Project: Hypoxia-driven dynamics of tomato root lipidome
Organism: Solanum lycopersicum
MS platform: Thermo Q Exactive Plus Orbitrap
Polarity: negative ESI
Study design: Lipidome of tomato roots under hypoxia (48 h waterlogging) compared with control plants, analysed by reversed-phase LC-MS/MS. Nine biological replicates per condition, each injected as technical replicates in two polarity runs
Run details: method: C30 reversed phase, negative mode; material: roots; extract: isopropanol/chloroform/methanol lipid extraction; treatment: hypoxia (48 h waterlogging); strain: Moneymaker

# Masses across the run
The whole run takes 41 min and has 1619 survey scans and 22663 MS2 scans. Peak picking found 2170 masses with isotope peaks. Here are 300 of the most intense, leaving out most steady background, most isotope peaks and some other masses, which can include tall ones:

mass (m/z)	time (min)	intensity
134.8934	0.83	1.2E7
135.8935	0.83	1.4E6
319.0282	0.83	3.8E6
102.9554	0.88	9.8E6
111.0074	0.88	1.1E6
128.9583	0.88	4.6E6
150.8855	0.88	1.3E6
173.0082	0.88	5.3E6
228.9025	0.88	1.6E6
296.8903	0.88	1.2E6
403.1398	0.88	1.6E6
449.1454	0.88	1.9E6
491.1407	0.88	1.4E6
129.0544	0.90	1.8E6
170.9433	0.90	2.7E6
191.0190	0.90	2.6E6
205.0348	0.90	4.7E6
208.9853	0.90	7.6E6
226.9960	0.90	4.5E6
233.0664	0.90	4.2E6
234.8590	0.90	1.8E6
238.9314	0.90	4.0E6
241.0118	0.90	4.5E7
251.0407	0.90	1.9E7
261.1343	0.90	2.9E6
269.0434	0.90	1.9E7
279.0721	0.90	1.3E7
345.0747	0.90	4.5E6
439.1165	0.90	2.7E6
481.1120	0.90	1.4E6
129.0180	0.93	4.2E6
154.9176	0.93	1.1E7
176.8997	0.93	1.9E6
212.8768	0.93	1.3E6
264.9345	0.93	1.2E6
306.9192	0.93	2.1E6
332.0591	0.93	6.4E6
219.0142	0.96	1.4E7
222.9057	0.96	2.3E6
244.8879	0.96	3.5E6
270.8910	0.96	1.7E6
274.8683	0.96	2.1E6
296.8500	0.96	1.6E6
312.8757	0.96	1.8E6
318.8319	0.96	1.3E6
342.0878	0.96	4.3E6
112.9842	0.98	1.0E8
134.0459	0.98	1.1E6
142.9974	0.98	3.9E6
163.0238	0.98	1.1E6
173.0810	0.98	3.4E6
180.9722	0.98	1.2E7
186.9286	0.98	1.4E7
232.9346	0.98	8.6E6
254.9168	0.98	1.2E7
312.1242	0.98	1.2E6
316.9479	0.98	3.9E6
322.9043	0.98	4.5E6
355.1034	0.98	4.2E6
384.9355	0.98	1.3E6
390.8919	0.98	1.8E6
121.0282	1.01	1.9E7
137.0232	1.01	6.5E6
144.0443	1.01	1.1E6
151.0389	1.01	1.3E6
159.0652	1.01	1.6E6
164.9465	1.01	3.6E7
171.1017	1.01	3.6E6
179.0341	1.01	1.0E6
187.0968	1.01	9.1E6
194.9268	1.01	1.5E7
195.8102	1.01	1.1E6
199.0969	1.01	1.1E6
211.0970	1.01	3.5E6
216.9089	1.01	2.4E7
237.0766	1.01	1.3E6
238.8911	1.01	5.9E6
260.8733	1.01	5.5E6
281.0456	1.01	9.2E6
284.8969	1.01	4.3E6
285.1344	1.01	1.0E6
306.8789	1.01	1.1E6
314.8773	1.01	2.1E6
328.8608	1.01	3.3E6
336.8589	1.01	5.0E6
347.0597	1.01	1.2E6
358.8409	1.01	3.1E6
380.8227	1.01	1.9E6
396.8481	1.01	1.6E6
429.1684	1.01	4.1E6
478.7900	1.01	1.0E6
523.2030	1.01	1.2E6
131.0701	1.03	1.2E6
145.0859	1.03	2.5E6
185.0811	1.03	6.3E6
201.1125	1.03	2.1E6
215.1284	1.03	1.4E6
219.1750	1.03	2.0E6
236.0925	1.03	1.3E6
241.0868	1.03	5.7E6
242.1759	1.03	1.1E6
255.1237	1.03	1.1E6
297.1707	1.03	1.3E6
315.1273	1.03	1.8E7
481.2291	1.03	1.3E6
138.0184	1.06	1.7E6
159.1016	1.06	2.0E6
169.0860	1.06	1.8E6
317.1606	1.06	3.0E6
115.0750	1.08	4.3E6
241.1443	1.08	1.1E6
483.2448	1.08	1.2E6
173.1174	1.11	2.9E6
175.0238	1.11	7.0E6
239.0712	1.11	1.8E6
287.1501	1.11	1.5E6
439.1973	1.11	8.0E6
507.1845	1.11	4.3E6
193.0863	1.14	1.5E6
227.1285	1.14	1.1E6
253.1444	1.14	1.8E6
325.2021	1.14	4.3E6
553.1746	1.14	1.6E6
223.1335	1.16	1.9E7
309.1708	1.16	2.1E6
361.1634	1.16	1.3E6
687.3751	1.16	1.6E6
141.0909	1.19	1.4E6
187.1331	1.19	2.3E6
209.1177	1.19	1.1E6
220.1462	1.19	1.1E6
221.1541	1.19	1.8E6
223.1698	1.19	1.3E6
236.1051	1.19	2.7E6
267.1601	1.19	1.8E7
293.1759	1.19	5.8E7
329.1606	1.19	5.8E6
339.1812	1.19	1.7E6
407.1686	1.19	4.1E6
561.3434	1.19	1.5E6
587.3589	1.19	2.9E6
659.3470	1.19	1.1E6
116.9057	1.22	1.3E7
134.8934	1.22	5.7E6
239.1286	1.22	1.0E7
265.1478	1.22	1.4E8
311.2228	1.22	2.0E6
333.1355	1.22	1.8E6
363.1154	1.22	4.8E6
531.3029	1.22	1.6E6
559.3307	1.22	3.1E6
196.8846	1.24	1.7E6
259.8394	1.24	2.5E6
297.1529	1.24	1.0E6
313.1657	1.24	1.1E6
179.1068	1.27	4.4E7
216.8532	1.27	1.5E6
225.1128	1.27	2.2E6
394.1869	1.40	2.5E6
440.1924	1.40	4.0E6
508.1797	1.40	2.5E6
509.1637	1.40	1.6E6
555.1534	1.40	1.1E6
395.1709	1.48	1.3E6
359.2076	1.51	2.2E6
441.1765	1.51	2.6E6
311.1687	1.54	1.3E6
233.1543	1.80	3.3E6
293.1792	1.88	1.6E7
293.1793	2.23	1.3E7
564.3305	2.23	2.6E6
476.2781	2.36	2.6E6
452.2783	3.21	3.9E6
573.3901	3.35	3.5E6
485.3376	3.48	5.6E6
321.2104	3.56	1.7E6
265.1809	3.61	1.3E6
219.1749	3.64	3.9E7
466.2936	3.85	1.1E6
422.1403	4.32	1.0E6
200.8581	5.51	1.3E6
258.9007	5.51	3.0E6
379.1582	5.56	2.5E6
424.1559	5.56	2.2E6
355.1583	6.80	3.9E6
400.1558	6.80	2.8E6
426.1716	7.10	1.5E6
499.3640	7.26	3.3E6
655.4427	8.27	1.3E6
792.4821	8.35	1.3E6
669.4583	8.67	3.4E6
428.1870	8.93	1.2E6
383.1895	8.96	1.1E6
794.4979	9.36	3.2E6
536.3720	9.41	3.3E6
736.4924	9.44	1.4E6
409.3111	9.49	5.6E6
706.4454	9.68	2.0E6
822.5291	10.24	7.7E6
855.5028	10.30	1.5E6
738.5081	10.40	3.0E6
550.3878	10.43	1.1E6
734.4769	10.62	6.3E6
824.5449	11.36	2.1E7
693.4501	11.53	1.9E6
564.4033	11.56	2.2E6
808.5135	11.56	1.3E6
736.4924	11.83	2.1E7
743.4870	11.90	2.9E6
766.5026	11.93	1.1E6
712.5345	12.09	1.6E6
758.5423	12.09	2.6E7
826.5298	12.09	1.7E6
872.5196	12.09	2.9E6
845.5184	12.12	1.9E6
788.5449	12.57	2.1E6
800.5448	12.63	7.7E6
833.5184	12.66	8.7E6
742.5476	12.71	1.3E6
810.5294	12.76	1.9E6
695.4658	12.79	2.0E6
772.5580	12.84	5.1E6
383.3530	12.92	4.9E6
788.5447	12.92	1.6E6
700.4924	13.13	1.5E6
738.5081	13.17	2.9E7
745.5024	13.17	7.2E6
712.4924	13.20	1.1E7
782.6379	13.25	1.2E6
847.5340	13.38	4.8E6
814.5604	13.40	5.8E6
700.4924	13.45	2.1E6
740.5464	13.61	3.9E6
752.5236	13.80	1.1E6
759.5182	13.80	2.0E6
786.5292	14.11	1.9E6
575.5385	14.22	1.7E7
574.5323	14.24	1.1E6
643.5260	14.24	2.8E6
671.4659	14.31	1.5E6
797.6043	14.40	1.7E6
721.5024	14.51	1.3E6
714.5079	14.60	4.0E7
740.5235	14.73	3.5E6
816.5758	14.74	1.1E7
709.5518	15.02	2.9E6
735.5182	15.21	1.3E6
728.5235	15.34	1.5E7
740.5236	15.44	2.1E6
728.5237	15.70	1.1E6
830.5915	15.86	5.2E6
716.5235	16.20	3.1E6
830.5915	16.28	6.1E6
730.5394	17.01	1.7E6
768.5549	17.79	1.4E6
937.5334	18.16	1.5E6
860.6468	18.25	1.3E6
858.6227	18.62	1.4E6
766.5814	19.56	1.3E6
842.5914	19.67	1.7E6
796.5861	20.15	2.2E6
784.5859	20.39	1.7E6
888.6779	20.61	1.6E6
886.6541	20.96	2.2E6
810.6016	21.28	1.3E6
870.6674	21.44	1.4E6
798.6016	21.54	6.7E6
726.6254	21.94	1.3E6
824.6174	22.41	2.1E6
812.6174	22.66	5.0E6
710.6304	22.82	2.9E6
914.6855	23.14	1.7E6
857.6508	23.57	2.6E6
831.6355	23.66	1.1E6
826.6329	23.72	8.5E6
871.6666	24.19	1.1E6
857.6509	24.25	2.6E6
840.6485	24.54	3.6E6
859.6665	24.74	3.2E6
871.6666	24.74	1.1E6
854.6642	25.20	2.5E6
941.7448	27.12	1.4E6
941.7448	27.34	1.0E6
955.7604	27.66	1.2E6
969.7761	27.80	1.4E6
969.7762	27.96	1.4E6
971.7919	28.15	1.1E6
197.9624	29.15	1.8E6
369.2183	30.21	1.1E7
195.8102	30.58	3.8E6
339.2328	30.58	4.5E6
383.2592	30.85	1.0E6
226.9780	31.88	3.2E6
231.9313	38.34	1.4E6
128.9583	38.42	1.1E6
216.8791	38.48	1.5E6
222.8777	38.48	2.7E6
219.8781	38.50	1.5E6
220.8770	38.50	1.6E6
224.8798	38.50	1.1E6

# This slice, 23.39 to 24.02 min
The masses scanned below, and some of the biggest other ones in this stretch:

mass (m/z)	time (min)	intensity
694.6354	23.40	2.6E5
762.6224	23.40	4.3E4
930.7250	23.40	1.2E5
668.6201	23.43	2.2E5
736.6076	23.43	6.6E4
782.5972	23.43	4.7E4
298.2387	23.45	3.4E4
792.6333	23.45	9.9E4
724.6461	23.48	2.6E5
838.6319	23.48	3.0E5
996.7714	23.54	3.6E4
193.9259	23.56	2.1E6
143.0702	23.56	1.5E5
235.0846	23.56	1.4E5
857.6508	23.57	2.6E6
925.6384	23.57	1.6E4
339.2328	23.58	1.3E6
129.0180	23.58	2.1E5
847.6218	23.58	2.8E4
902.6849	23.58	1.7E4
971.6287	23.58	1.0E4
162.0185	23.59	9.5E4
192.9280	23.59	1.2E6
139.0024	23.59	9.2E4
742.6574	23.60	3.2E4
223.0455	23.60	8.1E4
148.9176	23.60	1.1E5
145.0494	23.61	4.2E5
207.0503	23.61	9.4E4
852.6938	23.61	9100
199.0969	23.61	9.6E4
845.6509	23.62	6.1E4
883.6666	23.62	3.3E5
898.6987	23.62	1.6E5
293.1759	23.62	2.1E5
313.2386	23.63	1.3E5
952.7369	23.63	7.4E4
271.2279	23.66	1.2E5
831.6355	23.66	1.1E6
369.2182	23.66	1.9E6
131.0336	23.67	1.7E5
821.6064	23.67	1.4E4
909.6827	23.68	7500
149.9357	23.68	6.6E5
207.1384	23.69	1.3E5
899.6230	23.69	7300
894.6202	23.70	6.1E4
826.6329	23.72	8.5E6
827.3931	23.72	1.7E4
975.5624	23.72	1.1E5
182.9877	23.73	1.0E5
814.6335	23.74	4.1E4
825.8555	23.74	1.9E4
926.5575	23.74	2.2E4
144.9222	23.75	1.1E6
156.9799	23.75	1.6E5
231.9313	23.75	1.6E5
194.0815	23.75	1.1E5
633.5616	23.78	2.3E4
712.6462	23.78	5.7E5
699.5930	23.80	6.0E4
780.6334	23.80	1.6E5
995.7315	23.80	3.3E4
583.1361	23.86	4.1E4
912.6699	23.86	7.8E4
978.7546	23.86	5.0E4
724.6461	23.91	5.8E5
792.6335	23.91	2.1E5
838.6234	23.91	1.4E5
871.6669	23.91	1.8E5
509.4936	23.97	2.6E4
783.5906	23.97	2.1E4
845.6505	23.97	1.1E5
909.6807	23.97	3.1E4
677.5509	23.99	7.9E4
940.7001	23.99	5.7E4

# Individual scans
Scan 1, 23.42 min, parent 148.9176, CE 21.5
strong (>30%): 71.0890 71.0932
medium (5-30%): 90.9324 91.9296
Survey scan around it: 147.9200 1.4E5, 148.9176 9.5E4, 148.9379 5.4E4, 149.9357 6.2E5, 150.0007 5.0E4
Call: Reads as inorganic or metal-containing ion. This scan alone may not settle the call. Estimated probability 0.78. The spectrum may be mixed.

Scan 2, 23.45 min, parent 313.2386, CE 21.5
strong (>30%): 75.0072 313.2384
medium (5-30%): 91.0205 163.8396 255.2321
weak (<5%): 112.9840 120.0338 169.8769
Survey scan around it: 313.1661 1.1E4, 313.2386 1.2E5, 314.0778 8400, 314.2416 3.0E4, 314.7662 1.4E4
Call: C18H33O4-; most likely C18H34O4 as [M-H]-. No structure assigned. Some main peaks are unassigned, so the spectrum may be mixed.

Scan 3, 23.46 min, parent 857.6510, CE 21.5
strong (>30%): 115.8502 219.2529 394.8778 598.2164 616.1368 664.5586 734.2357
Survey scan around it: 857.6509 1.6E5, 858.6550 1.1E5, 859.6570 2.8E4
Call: Ion formula probably C52H89O9-. This scan alone may not settle the call. Some main peaks are unassigned, so the spectrum may be mixed.

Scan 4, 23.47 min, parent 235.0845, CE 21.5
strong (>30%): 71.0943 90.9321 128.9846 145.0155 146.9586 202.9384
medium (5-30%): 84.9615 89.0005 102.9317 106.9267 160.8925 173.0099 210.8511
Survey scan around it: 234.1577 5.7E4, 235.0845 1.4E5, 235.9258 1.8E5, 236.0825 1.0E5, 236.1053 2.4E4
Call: Reads as inorganic or metal-containing ion. This scan alone may not settle the call. Estimated probability 0.78.

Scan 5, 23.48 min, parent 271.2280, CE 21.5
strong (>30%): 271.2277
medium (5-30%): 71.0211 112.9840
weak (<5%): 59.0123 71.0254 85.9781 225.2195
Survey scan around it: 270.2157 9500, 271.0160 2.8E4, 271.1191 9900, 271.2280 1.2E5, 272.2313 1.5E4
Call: Ion formula probably C16H31O3-. This scan alone may not settle the call.

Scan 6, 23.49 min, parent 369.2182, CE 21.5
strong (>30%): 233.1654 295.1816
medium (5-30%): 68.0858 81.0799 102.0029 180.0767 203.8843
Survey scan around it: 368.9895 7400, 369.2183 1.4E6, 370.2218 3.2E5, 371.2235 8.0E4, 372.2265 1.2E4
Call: Ion formula probably C22H29N2O3-. This scan alone may not settle the call. Estimated probability 0.78.
Peaks:
m/z 233.1654 C14H21N2O-
m/z 295.1816 C19H23N2O-

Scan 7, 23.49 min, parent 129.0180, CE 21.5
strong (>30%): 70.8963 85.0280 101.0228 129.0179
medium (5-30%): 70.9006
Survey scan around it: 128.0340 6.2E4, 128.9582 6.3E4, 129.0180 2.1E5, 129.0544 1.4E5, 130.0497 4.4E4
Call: Reads as inorganic or metal-containing ion. This scan alone may not settle the call. Estimated probability 0.78. The spectrum may be mixed.

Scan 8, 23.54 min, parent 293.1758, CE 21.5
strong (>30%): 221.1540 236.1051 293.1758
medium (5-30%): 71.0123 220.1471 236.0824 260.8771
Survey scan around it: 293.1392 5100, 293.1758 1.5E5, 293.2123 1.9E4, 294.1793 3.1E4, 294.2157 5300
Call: C17H25O4-; most likely C17H26O4 as [M-H]-. No structure assigned. Estimated probability 0.99.
Possible structures for C17H26O4 [M-H]- (probability):
0.37 CC(C)(C)C1=CC(O)(CCC(=O)O)C=C(C(C)(C)C)C1=O
0.04 CCOC(=O)C1=CC(O)(C(C)(C)C)C(=O)C(C(C)(C)C)=C1
0.04 (3,5-ditert-butyl-4-hydroxyphenyl) 3-hydroxypropanoate, CC(C)(C)c1cc(OC(=O)CCO)cc(C(C)(C)C)c1O
0.55 something else
Peaks:
m/z 221.1540 C14H21O2-
m/z 236.1051 C13H16O4-•
m/z 293.1758 precursor

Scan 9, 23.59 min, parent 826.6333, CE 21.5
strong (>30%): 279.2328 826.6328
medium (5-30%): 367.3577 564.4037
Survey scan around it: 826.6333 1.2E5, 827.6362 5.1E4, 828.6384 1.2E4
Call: C47H89NO8P-; most likely C47H90NO8P as [M-H]-. No structure assigned. Estimated probability 0.99.
Peaks:
m/z 279.2328 C18H31O2-
m/z 367.3577 C24H47O2-
m/z 564.4037 C29H59NO7P-
m/z 826.6328 precursor

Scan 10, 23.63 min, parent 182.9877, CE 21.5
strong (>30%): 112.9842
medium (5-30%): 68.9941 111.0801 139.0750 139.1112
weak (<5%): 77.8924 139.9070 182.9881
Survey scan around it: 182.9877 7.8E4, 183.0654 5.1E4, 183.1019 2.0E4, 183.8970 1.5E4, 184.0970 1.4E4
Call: Reads as inorganic or metal-containing ion. This scan alone may not settle the call. Estimated probability 0.78. The spectrum may be mixed.

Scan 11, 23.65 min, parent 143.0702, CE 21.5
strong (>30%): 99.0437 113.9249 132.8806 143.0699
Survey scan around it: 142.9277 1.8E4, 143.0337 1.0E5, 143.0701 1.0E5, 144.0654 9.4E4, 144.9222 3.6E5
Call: Reads as inorganic or metal-containing ion. This scan alone may not settle the call. Estimated probability 0.78. The spectrum may be mixed.

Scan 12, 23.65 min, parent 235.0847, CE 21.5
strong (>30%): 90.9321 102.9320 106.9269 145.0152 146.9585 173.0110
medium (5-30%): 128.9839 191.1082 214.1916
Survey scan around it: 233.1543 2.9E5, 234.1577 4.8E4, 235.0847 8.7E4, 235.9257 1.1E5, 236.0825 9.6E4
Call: Reads as inorganic or metal-containing ion. This scan alone may not settle the call. Estimated probability 0.78.

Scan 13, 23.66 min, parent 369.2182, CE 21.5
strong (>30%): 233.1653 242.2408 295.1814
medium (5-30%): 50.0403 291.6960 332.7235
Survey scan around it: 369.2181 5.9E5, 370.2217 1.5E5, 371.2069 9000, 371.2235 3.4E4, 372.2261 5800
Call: Ion formula probably C22H29N2O3-. Estimated probability 0.51.
Peaks:
m/z 233.1653 C14H21N2O-
m/z 295.1814 C19H23N2O-

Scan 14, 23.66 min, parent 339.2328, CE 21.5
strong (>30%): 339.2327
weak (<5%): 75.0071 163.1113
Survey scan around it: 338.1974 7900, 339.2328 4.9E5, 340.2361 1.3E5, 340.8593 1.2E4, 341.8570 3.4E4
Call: The ion is C23H31O2-.

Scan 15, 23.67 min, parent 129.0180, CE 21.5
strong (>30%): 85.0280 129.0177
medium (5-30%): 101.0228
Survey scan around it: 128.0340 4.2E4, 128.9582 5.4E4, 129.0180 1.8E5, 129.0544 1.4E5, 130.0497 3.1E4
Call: Ion formula probably C5H5O4-. The spectrum may be mixed.

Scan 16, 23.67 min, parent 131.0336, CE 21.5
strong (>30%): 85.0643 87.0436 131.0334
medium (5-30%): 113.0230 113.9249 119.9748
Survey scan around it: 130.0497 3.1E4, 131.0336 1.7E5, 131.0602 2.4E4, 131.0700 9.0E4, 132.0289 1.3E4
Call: Neutral losses: H2O to 113.0230, CO2 to 87.0436.

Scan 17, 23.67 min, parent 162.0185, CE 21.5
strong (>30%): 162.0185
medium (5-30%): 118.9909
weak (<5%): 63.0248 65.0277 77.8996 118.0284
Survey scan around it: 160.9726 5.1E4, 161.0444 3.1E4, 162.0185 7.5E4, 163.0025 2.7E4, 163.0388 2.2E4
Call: Reads as inorganic or metal-containing ion. This scan alone may not settle the call. Estimated probability 0.78.

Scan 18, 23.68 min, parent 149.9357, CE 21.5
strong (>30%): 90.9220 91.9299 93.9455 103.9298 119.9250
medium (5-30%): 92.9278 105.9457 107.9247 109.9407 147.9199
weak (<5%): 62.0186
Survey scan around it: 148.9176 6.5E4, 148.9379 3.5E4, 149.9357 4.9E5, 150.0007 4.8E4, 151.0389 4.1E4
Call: Reads as inorganic or metal-containing ion. Estimated probability 0.80.

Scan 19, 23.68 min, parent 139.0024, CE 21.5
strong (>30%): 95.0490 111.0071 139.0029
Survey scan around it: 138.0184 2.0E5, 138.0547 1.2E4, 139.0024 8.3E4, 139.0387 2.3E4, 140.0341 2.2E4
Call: Reads as inorganic or metal-containing ion. This scan alone may not settle the call. Estimated probability 0.78.

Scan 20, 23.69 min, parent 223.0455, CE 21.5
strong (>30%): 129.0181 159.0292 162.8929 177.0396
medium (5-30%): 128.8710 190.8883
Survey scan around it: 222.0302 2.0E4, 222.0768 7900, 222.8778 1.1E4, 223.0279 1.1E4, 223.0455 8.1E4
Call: Reads as inorganic or metal-containing ion. Estimated probability 0.80.

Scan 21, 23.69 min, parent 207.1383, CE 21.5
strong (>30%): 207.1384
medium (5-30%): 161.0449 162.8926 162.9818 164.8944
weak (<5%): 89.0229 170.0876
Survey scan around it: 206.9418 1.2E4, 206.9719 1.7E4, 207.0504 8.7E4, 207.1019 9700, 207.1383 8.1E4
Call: Reads as inorganic or metal-containing ion. Estimated probability 0.80. The spectrum may be mixed.

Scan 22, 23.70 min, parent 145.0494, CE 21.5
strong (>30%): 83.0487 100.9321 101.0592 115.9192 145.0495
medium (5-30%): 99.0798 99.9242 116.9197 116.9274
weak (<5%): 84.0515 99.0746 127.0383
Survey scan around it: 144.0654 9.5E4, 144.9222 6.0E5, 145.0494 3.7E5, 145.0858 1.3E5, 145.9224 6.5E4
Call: Reads as inorganic or metal-containing ion. This scan alone may not settle the call. Estimated probability 0.78. The spectrum may be mixed.

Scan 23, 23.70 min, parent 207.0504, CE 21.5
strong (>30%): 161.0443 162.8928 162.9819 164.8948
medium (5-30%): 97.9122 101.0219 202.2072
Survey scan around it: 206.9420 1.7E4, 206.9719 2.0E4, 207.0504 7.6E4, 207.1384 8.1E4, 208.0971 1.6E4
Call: Reads as inorganic or metal-containing ion. Estimated probability 0.80. The spectrum may be mixed.

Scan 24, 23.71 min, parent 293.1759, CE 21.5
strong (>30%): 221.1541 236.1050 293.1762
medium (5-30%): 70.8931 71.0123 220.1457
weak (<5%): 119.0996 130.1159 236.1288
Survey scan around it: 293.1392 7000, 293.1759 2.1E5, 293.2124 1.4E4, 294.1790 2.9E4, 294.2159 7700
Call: C17H25O4-; most likely C17H26O4 as [M-H]-. No structure assigned. Estimated probability 0.98.
Possible structures for C17H26O4 [M-H]- (probability):
0.37 CC(C)(C)C1=CC(O)(CCC(=O)O)C=C(C(C)(C)C)C1=O
0.04 CCOC(=O)C1=CC(O)(C(C)(C)C)C(=O)C(C(C)(C)C)=C1
0.04 (3,5-ditert-butyl-4-hydroxyphenyl) 3-hydroxypropanoate, CC(C)(C)c1cc(OC(=O)CCO)cc(C(C)(C)C)c1O
0.55 something else
Peaks:
m/z 220.1457 C14H20O2-•
m/z 221.1541 C14H21O2-
m/z 236.1050 C13H16O4-•
m/z 293.1762 precursor

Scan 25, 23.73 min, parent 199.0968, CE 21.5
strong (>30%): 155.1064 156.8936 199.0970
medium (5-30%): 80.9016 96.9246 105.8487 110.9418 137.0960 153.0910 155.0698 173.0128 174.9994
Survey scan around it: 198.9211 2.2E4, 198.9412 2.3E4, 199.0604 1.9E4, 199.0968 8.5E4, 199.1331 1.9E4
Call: Neutral losses: CO2 to 155.1064, CH2O2 to 153.0910.

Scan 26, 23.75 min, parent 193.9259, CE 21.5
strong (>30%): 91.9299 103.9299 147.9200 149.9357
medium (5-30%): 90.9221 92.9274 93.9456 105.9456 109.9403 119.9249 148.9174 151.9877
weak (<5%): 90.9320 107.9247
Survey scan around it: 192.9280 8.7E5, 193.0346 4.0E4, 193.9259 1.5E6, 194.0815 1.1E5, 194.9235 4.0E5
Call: Reads as inorganic or metal-containing ion. Estimated probability 0.80.

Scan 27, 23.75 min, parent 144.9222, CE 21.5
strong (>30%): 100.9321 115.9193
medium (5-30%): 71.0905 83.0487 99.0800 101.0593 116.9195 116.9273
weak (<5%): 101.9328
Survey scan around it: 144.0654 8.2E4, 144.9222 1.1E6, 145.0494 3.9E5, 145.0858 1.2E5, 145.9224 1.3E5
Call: Reads as inorganic or metal-containing ion. Estimated probability 0.80.

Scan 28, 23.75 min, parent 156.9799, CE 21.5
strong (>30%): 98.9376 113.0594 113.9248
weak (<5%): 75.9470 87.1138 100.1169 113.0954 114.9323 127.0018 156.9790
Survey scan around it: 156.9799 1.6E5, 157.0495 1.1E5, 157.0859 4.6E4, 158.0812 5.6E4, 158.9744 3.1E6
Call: Reads as inorganic or metal-containing ion. Estimated probability 0.80. The spectrum may be mixed.

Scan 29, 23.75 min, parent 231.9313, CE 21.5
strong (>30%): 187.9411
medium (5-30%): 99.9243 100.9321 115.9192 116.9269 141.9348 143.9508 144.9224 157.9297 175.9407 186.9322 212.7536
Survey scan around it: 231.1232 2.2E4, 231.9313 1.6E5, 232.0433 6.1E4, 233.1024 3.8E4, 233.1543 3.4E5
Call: Reads as inorganic or metal-containing ion. Estimated probability 0.80.

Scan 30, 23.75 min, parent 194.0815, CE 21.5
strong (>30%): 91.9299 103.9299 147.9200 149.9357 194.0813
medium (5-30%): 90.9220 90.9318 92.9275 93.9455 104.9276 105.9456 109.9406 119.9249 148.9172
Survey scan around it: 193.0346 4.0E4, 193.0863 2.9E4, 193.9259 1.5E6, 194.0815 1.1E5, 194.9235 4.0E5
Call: Reads as inorganic or metal-containing ion. Estimated probability 0.80. The spectrum may be mixed.

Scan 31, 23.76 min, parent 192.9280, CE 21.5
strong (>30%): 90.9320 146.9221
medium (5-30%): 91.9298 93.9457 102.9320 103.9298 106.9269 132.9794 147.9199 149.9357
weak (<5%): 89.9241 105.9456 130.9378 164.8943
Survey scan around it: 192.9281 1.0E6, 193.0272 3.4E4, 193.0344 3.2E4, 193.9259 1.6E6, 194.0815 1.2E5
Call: Reads as inorganic or metal-containing ion. Estimated probability 0.80.

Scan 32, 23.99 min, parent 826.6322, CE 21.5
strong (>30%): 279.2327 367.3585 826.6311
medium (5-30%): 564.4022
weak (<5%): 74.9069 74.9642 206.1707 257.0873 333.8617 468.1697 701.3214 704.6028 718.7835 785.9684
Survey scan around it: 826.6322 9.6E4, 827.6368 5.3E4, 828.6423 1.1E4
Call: C47H89NO8P-; most likely C47H90NO8P as [M-H]-. No structure assigned. Estimated probability 0.96. Class: Glycerophospholipids.
Peaks:
m/z 279.2327 C18H31O2-
m/z 367.3585 C24H47O2-
m/z 564.4022 C29H59NO7P-
m/z 826.6311 precursor

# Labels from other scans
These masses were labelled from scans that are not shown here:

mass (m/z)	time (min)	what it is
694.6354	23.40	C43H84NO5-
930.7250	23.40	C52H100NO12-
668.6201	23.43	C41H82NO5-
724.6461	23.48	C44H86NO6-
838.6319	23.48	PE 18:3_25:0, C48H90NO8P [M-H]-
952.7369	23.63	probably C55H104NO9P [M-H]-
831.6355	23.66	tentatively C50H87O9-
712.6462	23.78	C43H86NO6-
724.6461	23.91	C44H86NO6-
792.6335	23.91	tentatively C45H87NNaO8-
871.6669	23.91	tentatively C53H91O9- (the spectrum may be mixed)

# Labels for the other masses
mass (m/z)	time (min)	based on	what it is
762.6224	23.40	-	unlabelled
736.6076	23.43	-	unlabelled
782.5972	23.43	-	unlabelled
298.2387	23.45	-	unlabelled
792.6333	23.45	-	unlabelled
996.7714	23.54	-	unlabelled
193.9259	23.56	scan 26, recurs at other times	probably an inorganic or metal-containing ion (perhaps background, or a peak's tail)
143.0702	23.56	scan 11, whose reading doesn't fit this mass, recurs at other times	unlabelled (perhaps background, or a peak's tail)
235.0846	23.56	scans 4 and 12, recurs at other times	probably an inorganic or metal-containing ion (perhaps background, or a peak's tail)
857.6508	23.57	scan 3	tentatively C52H89O9- (the spectrum may be mixed), which with 847.6218 and 925.6384 fits [M+HCOO]- of C51H88O7
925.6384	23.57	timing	probably [M+HCOO+HCOONa]- of the molecule that gives 857.6508 (tentatively C51H88O7)
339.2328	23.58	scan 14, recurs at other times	probably C23H31O2- (perhaps background, or a peak's tail)
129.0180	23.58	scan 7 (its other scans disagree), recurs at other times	probably an inorganic or metal-containing ion (perhaps background, or a peak's tail)
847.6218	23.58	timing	probably [M+Cl]- of the molecule that gives 857.6508 (tentatively C51H88O7)
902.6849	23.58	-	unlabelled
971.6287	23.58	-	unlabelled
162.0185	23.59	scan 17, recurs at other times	probably an inorganic or metal-containing ion (perhaps background, or a peak's tail)
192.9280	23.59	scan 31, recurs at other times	probably an inorganic or metal-containing ion (perhaps background, or a peak's tail)
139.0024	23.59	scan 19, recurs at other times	probably an inorganic or metal-containing ion (perhaps background, or a peak's tail)
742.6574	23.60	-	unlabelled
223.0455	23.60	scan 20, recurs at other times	probably an inorganic or metal-containing ion (perhaps background, or a peak's tail)
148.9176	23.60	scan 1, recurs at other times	probably an inorganic or metal-containing ion (perhaps background, or a peak's tail)
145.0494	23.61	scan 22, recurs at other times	probably an inorganic or metal-containing ion (perhaps background, or a peak's tail)
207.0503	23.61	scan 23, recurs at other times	probably an inorganic or metal-containing ion (perhaps background, or a peak's tail)
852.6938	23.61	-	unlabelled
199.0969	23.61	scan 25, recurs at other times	unlabelled (perhaps background, or a peak's tail)
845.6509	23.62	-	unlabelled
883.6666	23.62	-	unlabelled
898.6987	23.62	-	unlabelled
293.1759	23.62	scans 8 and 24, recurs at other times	probably C17H26O4 [M-H]- (perhaps background, or a peak's tail)
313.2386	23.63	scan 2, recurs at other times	probably C18H34O4 [M-H]- (the spectrum may be mixed) (perhaps background, or a peak's tail)
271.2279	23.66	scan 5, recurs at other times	tentatively C16H31O3- (perhaps background, or a peak's tail)
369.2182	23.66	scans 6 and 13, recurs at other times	tentatively C22H29N2O3- (perhaps background, or a peak's tail)
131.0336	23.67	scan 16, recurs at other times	unlabelled (perhaps background, or a peak's tail)
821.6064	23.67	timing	probably [M+Cl]- of the molecule that gives 831.6355 (tentatively C49H86O7)
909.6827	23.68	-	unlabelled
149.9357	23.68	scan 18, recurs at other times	probably an inorganic or metal-containing ion (perhaps background, or a peak's tail)
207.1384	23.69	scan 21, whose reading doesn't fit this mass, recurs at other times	unlabelled (perhaps background, or a peak's tail)
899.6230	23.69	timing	probably [M+HCOO+HCOONa]- of the molecule that gives 831.6355 (tentatively C49H86O7)
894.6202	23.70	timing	probably [M-H+HCOONa]- of the molecule that gives 826.6329 (C47H90NO8P)
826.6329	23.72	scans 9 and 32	probably C47H90NO8P [M-H]-
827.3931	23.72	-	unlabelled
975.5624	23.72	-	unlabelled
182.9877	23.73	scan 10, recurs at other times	probably an inorganic or metal-containing ion (perhaps background, or a peak's tail)
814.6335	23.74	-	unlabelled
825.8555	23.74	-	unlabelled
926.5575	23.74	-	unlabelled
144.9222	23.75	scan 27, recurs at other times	probably an inorganic or metal-containing ion (perhaps background, or a peak's tail)
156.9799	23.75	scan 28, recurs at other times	probably an inorganic or metal-containing ion (perhaps background, or a peak's tail)
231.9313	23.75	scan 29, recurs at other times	probably an inorganic or metal-containing ion (perhaps background, or a peak's tail)
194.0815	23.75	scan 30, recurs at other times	probably an inorganic or metal-containing ion (perhaps background, or a peak's tail)
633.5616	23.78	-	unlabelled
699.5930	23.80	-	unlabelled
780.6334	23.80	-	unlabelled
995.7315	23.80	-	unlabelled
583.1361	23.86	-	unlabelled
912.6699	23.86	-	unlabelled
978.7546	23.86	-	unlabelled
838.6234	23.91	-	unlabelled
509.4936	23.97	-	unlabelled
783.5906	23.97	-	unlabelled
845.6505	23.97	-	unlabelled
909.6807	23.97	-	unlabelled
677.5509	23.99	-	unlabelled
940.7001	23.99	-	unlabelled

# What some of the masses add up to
- At 23.57 min, 3 masses probably come from one molecule, C51H88O7: 857.6508 [M+HCOO]-, 847.6218 [M+Cl]- and 925.6384 [M+HCOO+HCOONa]-.
- At 23.66 min, 3 masses probably come from one molecule, C49H86O7: 831.6355 [M+HCOO]-, 821.6064 [M+Cl]- and 899.6230 [M+HCOO+HCOONa]-.
- At 23.72 min, 2 masses probably come from one molecule, C47H90NO8P: 826.6329 [M-H]- and 894.6202 [M-H+HCOONa]-.